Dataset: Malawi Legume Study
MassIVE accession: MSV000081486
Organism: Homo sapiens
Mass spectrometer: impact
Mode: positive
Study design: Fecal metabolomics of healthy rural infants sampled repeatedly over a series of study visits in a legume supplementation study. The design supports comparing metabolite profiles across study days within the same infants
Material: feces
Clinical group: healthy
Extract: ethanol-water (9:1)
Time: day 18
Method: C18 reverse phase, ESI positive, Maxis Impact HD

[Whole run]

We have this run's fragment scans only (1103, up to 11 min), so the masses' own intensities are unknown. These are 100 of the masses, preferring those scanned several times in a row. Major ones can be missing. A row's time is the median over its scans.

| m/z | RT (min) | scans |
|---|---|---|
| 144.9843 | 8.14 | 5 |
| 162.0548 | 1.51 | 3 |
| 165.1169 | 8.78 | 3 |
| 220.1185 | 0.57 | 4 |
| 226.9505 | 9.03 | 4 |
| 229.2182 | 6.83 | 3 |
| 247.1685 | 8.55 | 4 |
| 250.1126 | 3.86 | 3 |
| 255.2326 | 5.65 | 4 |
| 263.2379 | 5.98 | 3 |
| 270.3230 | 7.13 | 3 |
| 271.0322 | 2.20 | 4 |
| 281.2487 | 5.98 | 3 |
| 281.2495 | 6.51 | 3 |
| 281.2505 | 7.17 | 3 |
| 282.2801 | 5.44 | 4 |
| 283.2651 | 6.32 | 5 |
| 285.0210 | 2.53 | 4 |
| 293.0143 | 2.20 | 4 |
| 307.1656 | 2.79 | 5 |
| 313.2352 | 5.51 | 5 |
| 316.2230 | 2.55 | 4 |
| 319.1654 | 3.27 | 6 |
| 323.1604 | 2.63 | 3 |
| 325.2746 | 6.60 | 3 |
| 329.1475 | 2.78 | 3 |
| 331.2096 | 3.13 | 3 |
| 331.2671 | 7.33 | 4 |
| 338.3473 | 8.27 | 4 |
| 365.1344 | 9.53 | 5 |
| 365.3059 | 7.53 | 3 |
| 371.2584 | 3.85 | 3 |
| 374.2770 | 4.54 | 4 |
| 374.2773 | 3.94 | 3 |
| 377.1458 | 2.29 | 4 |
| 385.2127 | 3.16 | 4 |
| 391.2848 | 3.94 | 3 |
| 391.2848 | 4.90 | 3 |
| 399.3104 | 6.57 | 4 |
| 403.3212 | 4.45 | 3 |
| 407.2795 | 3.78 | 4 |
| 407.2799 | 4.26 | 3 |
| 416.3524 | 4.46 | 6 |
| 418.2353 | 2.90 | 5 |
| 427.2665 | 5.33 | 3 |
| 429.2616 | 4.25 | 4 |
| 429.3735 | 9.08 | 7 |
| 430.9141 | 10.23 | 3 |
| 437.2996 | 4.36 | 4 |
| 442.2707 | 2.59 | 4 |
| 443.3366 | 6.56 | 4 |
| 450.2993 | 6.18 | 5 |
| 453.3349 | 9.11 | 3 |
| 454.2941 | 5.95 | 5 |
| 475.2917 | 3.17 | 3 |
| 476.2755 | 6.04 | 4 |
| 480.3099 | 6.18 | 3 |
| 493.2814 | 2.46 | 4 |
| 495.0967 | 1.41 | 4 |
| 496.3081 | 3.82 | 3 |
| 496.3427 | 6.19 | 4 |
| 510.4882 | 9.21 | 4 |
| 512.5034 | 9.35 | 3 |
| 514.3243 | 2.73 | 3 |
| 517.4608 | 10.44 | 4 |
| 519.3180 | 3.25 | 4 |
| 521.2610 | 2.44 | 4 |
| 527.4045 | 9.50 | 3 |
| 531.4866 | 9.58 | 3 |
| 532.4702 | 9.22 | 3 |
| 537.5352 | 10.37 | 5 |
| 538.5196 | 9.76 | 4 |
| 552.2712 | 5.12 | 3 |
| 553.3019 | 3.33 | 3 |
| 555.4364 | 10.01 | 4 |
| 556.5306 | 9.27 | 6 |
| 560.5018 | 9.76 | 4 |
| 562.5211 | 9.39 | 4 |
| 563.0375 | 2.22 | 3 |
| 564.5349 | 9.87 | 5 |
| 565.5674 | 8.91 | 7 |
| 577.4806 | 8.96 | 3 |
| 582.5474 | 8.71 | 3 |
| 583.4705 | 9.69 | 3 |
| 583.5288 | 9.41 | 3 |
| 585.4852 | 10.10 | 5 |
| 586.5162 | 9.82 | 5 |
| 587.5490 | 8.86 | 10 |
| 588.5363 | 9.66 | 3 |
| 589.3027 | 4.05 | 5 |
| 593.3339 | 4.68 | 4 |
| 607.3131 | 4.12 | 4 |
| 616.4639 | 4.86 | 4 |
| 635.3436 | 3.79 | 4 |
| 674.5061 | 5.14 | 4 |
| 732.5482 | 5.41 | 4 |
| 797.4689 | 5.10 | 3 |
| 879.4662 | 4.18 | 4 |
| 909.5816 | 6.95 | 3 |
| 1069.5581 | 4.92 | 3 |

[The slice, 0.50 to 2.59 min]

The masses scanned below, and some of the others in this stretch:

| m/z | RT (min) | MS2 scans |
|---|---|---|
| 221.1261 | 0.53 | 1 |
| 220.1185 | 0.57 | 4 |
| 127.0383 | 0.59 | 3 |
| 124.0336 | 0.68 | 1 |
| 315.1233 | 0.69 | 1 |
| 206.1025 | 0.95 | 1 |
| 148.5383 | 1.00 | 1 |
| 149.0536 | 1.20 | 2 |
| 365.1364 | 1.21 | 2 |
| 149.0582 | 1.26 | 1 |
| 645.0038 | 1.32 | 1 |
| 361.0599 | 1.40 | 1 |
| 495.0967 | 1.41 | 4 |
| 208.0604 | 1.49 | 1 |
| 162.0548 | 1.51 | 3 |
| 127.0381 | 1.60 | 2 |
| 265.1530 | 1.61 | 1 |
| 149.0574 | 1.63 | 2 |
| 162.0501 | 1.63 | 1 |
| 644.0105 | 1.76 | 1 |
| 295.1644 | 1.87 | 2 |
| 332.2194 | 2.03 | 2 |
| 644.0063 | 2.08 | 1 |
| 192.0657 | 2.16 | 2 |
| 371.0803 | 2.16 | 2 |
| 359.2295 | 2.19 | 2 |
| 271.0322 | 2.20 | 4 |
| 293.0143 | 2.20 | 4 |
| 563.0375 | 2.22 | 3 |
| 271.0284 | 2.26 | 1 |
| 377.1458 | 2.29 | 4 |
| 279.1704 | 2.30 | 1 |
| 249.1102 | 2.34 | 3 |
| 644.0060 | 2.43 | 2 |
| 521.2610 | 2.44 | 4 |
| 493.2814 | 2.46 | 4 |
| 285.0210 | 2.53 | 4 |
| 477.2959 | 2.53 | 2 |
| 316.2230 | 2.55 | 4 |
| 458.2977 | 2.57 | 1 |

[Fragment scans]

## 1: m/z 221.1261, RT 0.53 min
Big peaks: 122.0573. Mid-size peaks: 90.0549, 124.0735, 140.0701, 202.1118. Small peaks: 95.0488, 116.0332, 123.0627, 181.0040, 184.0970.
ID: Composition C10H18N2NaO2+; not identified further. Confidence 0.92.
Annotated peaks: 90.0549 C3H8NO2+; 122.0573 C5H9NNaO+ loss of C5H9NO; 124.0735 C5H11NNaO+ loss of C5H7NO; 140.0701 C7H10NO2+ loss of C3H8NNa

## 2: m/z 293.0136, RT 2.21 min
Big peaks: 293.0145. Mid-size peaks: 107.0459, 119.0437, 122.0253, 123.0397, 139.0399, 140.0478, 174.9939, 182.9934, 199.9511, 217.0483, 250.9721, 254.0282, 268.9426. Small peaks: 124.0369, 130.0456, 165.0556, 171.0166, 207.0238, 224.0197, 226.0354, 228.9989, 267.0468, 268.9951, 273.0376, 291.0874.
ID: Likely sulfamethizole, Cc1nnc(NS(=O)(=O)c2ccc(N)cc2)s1 or a close isomer (C9H10N4O2S2, [M+Na]+). Confidence 0.76. Class: Benzene and substituted derivatives. A better scan would help confirm this.
Annotated peaks: 107.0459 C5H8NaO+; 124.0369 C4H7NNaO2+; 171.0166 C7H4N2NaO2+; 174.9939 C6H4N2NaOS+; 207.0238 C9H7N2O2S+ loss of H3N2NaS; 293.0145 C9H10N4NaO2S2+ precursor
Ranked candidates for C9H10N4O2S2 [M+Na]+: 24% sulfamethizole, Cc1nnc(NS(=O)(=O)c2ccc(N)cc2)s1; 76% none of these

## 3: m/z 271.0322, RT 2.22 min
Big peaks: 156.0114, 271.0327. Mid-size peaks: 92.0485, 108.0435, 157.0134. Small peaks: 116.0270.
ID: Comes out with scan 2, and together they fit one molecule, C9H10N4O2S2, as [M+Na]+ there and [M+H]+ here. [M+H]+, C9H10N4O2S2, Cc1nnc(NS(=O)(=O)c2ccc(N)cc2)s1, sulfamethizole [level 2].
Annotated peaks: 92.0485 C6H6N+ (piece *c1ccc(N)cc1); 108.0435 C6H6NO+; 116.0270 C3H6N3S+; 156.0114 C6H6NO2S+ (piece *S(=O)(=O)c1ccc(N)cc1); 271.0327 C9H11N4O2S2+ precursor

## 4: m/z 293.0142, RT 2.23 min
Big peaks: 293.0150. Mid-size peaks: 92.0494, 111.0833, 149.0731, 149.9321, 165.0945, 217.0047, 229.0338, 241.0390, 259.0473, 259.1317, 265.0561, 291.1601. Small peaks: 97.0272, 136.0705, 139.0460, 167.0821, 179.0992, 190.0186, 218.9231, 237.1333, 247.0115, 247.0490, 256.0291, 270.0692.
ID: Ion formula probably C9H10N4NaO2S2+. A better scan would help confirm this.

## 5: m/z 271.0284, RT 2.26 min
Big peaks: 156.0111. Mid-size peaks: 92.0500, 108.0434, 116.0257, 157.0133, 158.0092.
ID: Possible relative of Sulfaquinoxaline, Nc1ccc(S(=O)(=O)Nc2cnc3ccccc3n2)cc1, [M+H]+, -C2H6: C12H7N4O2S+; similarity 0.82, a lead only.

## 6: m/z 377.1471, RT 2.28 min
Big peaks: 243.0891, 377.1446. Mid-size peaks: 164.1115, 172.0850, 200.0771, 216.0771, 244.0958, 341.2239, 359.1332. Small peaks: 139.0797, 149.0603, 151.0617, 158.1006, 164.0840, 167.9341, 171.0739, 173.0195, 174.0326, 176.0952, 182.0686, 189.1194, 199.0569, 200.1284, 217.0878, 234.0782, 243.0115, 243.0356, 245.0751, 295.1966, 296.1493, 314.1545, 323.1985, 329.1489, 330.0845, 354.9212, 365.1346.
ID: Likely Riboflavin, Cc1cc2nc3c(=O)[nH]c(=O)nc-3n(CC(O)C(O)C(O)CO)c2cc1C (C17H20N4O6, [M+H]+). Confidence 0.80.
Annotated peaks: 149.0603 C9H9O2+; 151.0617 C6H7N4O+; 173.0195 C5H5N2O5+; 216.0771 C11H10N3O2+; 217.0878 C13H13O3+; 243.0356 C7H7N4O6+; 245.0751 C9H13N2O6+; 359.1332 C17H19N4O5+ loss of H2O; 377.1446 C17H21N4O6+ precursor
Ranked candidates for C17H20N4O6 [M+H]+: 80% Riboflavin, Cc1cc2nc3c(=O)[nH]c(=O)nc-3n(CC(O)C(O)C(O)CO)c2cc1C; 6% Cc1cc2nc3[nH]c(=O)n(CC(O)C(O)C(O)CO)c(=O)c3nc2cc1C; 5% Cc1ccc2c(nc3c(=O)[nH]c(=O)nc-3n2CC(O)C(O)C(O)CO)c1C; 9% none of these

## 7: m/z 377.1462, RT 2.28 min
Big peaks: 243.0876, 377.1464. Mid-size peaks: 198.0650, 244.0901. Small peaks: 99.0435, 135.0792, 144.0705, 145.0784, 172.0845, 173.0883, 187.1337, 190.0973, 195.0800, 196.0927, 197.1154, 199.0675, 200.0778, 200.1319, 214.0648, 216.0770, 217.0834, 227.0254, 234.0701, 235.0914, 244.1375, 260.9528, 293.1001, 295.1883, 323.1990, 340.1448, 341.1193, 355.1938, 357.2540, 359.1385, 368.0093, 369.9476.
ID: Likely Riboflavin, Cc1cc2nc3c(=O)[nH]c(=O)nc-3n(CC(O)C(O)C(O)CO)c2cc1C (C17H20N4O6, [M+H]+). Confidence 0.90. Class: Pteridines and derivatives.
Annotated peaks: 190.0973 C10H12N3O+; 198.0650 C11H8N3O+; 216.0770 C11H10N3O2+; 217.0834 C8H13N2O5+; 377.1464 C17H21N4O6+ precursor
Ranked candidates for C17H20N4O6 [M+H]+: 90% Riboflavin, Cc1cc2nc3c(=O)[nH]c(=O)nc-3n(CC(O)C(O)C(O)CO)c2cc1C; 10% none of these

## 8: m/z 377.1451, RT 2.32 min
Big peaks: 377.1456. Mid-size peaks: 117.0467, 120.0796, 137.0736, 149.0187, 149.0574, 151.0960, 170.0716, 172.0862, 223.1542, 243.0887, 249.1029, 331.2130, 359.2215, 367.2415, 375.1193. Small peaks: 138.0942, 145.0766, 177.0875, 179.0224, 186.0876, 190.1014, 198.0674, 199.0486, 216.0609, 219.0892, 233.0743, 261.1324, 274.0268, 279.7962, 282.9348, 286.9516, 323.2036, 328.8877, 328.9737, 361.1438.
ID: Tentatively Riboflavin, Cc1cc2nc3c(=O)[nH]c(=O)nc-3n(CC(O)C(O)C(O)CO)c2cc1C (C17H20N4O6, [M+H]+). Confidence 0.56. Class: Pteridines and derivatives.
Annotated peaks: 120.0796 C8H10N+; 145.0766 C9H9N2+; 149.0187 C3H5N2O5+; 151.0960 C6H15O4+; 170.0716 C10H8N3+; 172.0862 C10H10N3+; 177.0875 C6H13N2O4+; 186.0876 C7H12N3O3+; 216.0609 C7H10N3O5+; 243.0887 C12H11N4O2+; 249.1029 C16H13N2O+; 377.1456 C17H21N4O6+ precursor
Ranked candidates for C17H20N4O6 [M+H]+: 56% Riboflavin, Cc1cc2nc3c(=O)[nH]c(=O)nc-3n(CC(O)C(O)C(O)CO)c2cc1C; 11% Cc1ccc2c(nc3c(=O)[nH]c(=O)nc-3n2CC(O)C(O)C(O)CO)c1C; 3% Cc1cc2nc3[nH]c(=O)n(CC(O)C(O)C(O)CO)c(=O)c3nc2cc1C; 3% Cc1ccc2nc3c(=O)[nH]c(=O)nc-3n(CC(O)C(O)C(O)CO)c2c1C; 27% none of these

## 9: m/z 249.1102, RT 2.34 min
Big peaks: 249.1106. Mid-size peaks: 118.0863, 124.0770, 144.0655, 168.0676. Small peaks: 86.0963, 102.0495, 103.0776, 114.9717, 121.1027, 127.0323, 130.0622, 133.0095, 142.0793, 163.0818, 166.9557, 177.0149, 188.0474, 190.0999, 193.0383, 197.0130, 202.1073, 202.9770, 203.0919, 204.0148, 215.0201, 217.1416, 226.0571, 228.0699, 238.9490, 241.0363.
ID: Low-mass fragments fit 118.0863 C5H12NO2+, 86.0963 C5H12N+.

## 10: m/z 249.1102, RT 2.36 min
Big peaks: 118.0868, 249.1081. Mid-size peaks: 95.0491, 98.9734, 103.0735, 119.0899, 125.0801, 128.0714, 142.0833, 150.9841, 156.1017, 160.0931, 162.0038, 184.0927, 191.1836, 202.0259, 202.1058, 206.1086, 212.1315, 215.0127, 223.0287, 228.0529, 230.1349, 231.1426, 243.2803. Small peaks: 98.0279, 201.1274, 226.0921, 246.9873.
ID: Ion formula probably C12H18NaO4+. A better scan would help confirm this.

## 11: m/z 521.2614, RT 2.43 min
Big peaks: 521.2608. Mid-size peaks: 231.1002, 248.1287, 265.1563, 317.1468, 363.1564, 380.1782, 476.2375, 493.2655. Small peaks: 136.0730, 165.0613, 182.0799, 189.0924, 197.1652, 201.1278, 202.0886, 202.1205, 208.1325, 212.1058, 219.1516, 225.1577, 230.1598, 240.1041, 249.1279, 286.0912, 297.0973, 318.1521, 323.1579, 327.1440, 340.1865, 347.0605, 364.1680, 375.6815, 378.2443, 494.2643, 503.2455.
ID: Mass differences fit CO to 493.2655, CH3NO to 476.2375.

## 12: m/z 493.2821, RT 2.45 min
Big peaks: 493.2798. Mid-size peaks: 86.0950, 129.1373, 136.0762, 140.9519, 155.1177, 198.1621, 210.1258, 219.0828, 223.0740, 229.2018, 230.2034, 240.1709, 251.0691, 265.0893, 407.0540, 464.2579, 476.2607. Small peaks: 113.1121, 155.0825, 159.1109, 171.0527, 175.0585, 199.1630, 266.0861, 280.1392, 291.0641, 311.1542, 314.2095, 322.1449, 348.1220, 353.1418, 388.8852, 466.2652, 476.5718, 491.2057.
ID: Tentatively O=C1C2c3cc(ccc3OC2c2ccc(O)cc2)C2CC(O)=NCCCN1CCCCNCCCN2 or a related isomer (C28H36N4O4, [M+H]+). A better scan would help confirm this. Confidence 0.51.
Annotated peaks: 136.0762 C8H10NO+; 155.0825 C7H11N2O2+; 155.1177 C8H15N2O+; 229.2018 C11H25N4O+; 240.1709 C12H22N3O2+; 291.0641 C18H11O4+; 322.1449 C20H20NO3+; 348.1220 C21H18NO4+; 464.2579 C27H34N3O4+ loss of CH3N; 493.2798 C28H37N4O4+ precursor
Ranked candidates for C28H36N4O4 [M+H]+: 34% O=C1C2c3cc(ccc3OC2c2ccc(O)cc2)C2CC(O)=NCCCN1CCCCNCCCN2; 10% O=C1CC2NCCCNCCCCN(CCCN1)C(=O)C1c3c(cccc32)OC1c1ccc(O)cc1; 5% O=C1CC2NCCCNCCCCN(CCCN1)C(=O)C=Cc1ccc(O)c(c1)Oc1ccc2cc1; 51% none of these

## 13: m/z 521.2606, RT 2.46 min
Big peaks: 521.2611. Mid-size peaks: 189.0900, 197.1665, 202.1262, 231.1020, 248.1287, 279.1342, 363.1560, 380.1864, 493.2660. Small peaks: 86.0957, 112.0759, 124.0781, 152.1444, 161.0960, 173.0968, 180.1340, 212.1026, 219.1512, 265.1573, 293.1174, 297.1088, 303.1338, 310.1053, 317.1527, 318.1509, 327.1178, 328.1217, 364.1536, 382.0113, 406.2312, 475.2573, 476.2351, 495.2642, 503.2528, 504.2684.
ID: Mass differences fit H2O to 503.2528, CO to 493.2660. Low-mass fragments fit 152.1444 C10H18N+, 86.0957 C5H12N+.

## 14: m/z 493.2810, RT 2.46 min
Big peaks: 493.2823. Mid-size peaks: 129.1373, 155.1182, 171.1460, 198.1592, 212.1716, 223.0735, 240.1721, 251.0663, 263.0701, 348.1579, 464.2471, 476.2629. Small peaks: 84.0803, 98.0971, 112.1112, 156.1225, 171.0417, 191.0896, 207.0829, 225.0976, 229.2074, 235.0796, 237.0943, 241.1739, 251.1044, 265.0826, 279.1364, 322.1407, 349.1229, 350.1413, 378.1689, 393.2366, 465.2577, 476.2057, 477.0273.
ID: Composition C28H37N4O4+; not identified further. A better scan would help confirm this.

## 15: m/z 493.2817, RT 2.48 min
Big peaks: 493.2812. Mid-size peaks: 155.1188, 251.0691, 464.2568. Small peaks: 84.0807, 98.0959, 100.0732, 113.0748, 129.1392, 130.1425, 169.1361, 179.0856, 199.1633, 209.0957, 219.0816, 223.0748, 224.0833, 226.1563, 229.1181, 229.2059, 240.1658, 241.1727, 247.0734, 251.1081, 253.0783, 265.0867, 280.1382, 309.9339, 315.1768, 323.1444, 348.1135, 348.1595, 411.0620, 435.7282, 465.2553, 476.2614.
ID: Tentatively O=C1C2c3cc(ccc3OC2c2ccc(O)cc2)C2CC(O)=NCCCN1CCCCNCCCN2 or a related isomer (C28H36N4O4, [M+H]+). A better scan would help confirm this. Confidence 0.51.
Annotated peaks: 84.0807 C5H10N+; 98.0959 C6H12N+; 129.1392 C7H17N2+; 155.1188 C8H15N2O+; 179.0856 C14H11+; 209.0957 C15H13O+; 219.0816 C16H11O+; 223.0748 C15H11O2+; 229.1181 C10H17N2O4+; 251.1081 C17H15O2+; 265.0867 C17H13O3+; 315.1768 C23H23O+; 348.1595 C22H22NO3+; 464.2568 C27H34N3O4+ loss of CH3N; 493.2812 C28H37N4O4+ precursor
Ranked candidates for C28H36N4O4 [M+H]+: 34% O=C1C2c3cc(ccc3OC2c2ccc(O)cc2)C2CC(O)=NCCCN1CCCCNCCCN2; 10% O=C1CC2NCCCNCCCCN(CCCN1)C(=O)C1c3c(cccc32)OC1c1ccc(O)cc1; 5% O=C1CC2NCCCNCCCCN(CCCN1)C(=O)C=Cc1ccc(O)c(c1)Oc1ccc2cc1; 51% none of these

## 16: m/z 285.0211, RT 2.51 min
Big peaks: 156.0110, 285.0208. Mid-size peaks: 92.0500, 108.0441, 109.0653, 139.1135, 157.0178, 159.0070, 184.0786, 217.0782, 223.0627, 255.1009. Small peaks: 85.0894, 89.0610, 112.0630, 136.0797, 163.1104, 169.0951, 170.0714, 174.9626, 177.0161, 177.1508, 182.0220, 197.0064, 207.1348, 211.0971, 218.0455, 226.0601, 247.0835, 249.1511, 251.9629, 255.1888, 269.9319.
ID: Likely Sulfachloropyridazine, Nc1ccc(S(=O)(=O)Nc2ccc(Cl)nn2)cc1 (C10H9ClN4O2S, [M+H]+). Confidence 0.84. Class: Benzene and substituted derivatives.
Annotated peaks: 92.0500 C6H6N+ (piece *c1ccc(N)cc1); 108.0441 C6H6NO+; 109.0653 C7H9O+; 156.0110 C6H6NO2S+ (piece *S(=O)(=O)c1ccc(N)cc1); 157.0178 C4H5N4OS+; 159.0070 C4H4ClN4O+; 170.0714 C10H8N3+; 174.9626 C6H4ClO2S+; 285.0208 C10H10ClN4O2S+ precursor
Ranked candidates for C10H9ClN4O2S [M+H]+: 84% Sulfachloropyridazine, Nc1ccc(S(=O)(=O)Nc2ccc(Cl)nn2)cc1; 4% Sulfaclozine, Nc1ccc(S(=O)(=O)Nc2cncc(Cl)n2)cc1; 12% none of these

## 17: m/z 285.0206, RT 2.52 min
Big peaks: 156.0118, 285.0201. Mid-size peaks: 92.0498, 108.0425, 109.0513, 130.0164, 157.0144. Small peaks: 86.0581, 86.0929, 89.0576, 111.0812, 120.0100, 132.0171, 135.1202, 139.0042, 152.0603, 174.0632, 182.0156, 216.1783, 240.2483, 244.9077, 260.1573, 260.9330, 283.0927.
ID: Likely Sulfachloropyridazine, Nc1ccc(S(=O)(=O)Nc2ccc(Cl)nn2)cc1 (C10H9ClN4O2S, [M+H]+). Confidence 0.87. Class: Benzene and substituted derivatives.
Annotated peaks: 92.0498 C6H6N+ (piece *c1ccc(N)cc1); 109.0513 C4H5N4+; 130.0164 C4H5ClN3+ (piece *Nc1ccc(Cl)nn1); 156.0118 C6H6NO2S+ (piece *S(=O)(=O)c1ccc(N)cc1); 285.0201 C10H10ClN4O2S+ precursor
Ranked candidates for C10H9ClN4O2S [M+H]+: 87% Sulfachloropyridazine, Nc1ccc(S(=O)(=O)Nc2ccc(Cl)nn2)cc1; 4% Sulfaclozine, Nc1ccc(S(=O)(=O)Nc2cncc(Cl)n2)cc1; 9% none of these

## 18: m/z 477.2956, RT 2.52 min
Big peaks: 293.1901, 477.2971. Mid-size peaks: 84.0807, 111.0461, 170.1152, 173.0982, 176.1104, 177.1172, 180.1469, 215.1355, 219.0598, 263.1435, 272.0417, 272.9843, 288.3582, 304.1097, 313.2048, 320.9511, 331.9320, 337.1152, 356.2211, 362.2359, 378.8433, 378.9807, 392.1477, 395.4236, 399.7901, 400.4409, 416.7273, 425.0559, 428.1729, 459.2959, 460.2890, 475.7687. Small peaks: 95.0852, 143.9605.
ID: Low-mass fragments fit 95.0852 C7H11+, 84.0807 C5H10N+.

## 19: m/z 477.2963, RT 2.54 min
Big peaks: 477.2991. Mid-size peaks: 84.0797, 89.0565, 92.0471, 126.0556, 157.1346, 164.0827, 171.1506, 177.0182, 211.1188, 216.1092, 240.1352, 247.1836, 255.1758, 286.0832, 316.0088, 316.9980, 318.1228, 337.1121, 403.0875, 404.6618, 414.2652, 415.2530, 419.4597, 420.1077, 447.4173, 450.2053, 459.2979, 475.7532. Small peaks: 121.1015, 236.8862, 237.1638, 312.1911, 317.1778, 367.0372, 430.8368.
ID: Low-mass fragments fit 171.1506 C9H19N2O+, 157.1346 C8H17N2O+, 121.1015 C9H13+, 84.0797 C5H10N+.

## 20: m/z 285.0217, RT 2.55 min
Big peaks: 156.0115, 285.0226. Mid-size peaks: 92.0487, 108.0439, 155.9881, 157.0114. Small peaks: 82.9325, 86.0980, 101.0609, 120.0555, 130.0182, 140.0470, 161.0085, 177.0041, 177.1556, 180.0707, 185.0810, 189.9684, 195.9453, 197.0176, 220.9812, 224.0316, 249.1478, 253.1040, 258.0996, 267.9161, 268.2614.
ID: Likely Sulfachloropyridazine, Nc1ccc(S(=O)(=O)Nc2ccc(Cl)nn2)cc1 (C10H9ClN4O2S, [M+H]+). Confidence 0.86.
Annotated peaks: 92.0487 C6H6N+ (piece *c1ccc(N)cc1); 108.0439 C6H6NO+; 120.0555 C6H6N3+; 156.0115 C6H6NO2S+ (piece *S(=O)(=O)c1ccc(N)cc1); 285.0226 C10H10ClN4O2S+ precursor
Ranked candidates for C10H9ClN4O2S [M+H]+: 86% Sulfachloropyridazine, Nc1ccc(S(=O)(=O)Nc2ccc(Cl)nn2)cc1; 4% Sulfaclozine, Nc1ccc(S(=O)(=O)Nc2cncc(Cl)n2)cc1; 10% none of these

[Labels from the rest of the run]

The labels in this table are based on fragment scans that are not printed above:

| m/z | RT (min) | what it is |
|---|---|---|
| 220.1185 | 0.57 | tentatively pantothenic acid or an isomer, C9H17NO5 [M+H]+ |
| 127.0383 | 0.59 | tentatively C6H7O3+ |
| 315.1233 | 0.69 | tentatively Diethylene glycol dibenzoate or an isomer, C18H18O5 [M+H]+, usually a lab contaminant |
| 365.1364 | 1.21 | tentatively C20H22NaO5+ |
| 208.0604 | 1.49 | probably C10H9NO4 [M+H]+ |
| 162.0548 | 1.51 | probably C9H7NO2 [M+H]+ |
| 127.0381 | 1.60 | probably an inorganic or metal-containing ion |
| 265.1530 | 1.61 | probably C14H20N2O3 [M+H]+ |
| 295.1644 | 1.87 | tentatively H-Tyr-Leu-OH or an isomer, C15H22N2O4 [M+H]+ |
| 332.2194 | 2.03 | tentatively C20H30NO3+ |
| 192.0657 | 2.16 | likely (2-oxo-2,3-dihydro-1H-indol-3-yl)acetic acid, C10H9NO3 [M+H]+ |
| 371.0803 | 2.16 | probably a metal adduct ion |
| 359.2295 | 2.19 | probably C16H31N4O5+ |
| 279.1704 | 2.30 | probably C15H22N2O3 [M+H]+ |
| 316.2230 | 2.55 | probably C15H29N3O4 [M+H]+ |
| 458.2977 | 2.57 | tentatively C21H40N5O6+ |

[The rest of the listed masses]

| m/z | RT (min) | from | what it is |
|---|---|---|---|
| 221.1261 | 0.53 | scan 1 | C10H18N2NaO2+ |
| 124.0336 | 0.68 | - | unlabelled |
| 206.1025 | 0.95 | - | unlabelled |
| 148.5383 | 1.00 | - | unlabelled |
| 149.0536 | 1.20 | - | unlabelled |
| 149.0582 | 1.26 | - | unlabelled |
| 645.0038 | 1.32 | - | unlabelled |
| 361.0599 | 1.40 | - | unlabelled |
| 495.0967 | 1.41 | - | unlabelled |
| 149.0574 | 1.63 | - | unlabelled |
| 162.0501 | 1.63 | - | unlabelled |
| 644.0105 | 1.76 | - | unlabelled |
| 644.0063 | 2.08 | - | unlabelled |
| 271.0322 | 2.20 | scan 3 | putatively sulfamethizole, C9H10N4O2S2 [M+H]+, often an added standard |
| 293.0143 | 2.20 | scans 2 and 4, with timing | probably [M+Na]+ of the molecule that gives 271.0322 (putatively sulfamethizole), often an added standard |
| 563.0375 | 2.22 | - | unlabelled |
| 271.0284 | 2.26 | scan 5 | unlabelled |
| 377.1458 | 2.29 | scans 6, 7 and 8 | likely Riboflavin, C17H20N4O6 [M+H]+ |
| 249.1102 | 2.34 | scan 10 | tentatively C12H18NaO4+ |
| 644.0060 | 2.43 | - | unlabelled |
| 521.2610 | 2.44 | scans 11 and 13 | unlabelled |
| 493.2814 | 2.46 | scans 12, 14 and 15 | tentatively O=C1C2c3cc(ccc3OC2c2ccc(O)cc2)C2CC(O)=NCCCN1CCCCNCCCN2 or an isomer, C28H36N4O4 [M+H]+ |
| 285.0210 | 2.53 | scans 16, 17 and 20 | likely Sulfachloropyridazine, C10H9ClN4O2S [M+H]+, often an added standard |
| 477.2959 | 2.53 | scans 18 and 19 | unlabelled |

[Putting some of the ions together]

- At 2.20 min, 2 masses probably come from one molecule, putatively sulfamethizole (C9H10N4O2S2), often an added standard: 271.0322 [M+H]+ and 293.0143 [M+Na]+.